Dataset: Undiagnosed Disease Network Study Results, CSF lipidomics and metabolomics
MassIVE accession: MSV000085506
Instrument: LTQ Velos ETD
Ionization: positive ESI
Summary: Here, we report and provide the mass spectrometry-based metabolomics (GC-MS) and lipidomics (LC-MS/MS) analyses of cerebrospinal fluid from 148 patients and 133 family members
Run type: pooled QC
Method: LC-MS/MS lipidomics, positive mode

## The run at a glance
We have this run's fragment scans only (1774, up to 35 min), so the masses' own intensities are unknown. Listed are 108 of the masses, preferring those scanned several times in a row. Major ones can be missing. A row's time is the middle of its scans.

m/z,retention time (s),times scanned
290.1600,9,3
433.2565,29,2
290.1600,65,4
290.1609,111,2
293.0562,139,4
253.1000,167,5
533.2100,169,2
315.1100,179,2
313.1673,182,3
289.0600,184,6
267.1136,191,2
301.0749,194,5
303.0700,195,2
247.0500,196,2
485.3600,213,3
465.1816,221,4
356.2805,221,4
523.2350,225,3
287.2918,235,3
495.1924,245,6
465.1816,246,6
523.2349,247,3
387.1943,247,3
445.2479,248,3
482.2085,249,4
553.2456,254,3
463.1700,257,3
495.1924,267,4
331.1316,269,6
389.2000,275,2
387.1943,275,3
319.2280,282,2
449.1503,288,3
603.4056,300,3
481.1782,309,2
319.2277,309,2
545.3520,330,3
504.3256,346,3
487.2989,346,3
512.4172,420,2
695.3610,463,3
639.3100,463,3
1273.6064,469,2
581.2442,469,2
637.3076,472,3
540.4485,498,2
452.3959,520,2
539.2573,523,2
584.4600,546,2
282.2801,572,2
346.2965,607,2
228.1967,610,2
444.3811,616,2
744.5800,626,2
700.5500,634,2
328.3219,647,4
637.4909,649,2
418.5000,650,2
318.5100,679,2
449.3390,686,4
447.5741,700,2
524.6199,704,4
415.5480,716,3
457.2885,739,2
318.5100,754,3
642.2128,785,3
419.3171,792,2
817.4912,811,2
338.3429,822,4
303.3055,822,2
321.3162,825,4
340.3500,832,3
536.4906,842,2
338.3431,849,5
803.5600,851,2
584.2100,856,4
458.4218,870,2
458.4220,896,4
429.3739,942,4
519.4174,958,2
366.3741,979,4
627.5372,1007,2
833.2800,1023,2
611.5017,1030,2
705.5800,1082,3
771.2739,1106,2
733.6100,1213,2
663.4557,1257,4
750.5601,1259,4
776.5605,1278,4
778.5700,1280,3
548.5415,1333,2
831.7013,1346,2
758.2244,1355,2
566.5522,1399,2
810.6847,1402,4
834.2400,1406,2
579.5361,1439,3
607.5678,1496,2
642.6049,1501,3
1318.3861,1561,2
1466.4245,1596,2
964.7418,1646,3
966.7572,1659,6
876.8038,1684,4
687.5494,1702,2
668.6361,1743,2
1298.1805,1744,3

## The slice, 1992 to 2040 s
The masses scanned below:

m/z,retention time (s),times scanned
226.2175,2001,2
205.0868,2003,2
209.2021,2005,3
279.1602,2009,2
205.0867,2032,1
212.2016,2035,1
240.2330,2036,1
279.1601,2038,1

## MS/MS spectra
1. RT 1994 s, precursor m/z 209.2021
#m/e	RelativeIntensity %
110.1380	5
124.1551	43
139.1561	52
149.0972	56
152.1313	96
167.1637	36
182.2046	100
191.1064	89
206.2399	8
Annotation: Tentative composition C13H25N2+. This scan alone may not settle the call.

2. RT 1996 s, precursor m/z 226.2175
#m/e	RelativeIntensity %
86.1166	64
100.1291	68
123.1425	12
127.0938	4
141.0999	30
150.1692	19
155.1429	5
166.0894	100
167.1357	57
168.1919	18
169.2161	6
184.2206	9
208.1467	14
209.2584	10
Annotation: Tentative composition C14H28NO+. This scan alone may not settle the call.

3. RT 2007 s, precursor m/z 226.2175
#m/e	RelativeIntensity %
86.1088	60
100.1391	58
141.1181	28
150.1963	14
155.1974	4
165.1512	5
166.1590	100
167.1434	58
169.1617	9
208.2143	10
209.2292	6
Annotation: Tentative composition C14H28NO+.
Peak formulas, by exact mass:
  m/z 167.1434 C11H19O+ loss of C3H9N
  m/z 166.1590 C11H20N+ loss of C3H8O

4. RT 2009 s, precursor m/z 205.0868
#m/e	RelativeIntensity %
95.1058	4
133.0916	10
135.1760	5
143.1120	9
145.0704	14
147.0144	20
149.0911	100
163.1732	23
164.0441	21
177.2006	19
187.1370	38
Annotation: Tentative composition C12H13O3+. This scan alone may not settle the call. Much of the strong signal is not assigned to this ion.

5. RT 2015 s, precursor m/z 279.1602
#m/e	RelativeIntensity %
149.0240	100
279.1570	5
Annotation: Likely formula C16H22O4 ([M+H]+, ion C16H23O4+). Likely class: Benzene and substituted derivatives.
Peak formulas, by exact mass:
  m/z 279.1570 C16H23O4+ (precursor)
  m/z 149.0240 C8H5O3+

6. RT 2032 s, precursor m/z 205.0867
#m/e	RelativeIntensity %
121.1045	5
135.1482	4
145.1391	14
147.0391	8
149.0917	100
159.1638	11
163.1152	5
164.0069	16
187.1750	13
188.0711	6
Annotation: Tentative composition C12H13O3+. This scan alone may not settle the call. Much of the strong signal is not assigned to this ion.

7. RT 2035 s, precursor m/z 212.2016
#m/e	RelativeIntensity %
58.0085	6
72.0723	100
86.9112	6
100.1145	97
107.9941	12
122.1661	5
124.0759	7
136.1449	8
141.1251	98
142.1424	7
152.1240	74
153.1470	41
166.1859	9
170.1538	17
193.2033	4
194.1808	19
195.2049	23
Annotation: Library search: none. No formula scored well. Mass differences fit C3H6 to 170.1538.

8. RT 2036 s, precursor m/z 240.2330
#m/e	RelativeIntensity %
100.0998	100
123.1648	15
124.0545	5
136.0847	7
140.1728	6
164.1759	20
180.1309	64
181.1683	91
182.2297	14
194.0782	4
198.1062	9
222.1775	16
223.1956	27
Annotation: Tentative composition C15H30NO+. This scan alone may not settle the call.

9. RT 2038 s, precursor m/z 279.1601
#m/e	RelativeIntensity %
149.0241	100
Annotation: Tentatively Dibutyl phthalate, CCCCOC(=O)c1ccccc1C(=O)OCCCC or a related isomer (C16H22O4, [M+H]+). Likely class: Benzene and substituted derivatives.
Peak formulas, by exact mass:
  m/z 149.0241 C8H5O3+

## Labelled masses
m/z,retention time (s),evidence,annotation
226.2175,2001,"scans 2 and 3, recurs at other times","tentatively C14H28NO+ (perhaps background, or a peak's tail)"
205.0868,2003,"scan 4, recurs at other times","tentatively C12H13O3+ (the spectrum may be mixed) (perhaps background, or a peak's tail)"
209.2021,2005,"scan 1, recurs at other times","tentatively C13H25N2+ (perhaps background, or a peak's tail)"
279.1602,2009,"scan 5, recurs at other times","probably C16H22O4 [M+H]+ (perhaps background, or a peak's tail)"
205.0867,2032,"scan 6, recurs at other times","tentatively C12H13O3+ (the spectrum may be mixed) (perhaps background, or a peak's tail)"
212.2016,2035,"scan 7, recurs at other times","no label (perhaps background, or a peak's tail)"
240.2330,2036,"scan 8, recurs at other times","tentatively C15H30NO+ (perhaps background, or a peak's tail)"
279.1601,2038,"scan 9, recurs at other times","tentatively Dibutyl phthalate or an isomer, C16H22O4 [M+H]+, usually a lab contaminant (perhaps background, or a peak's tail)"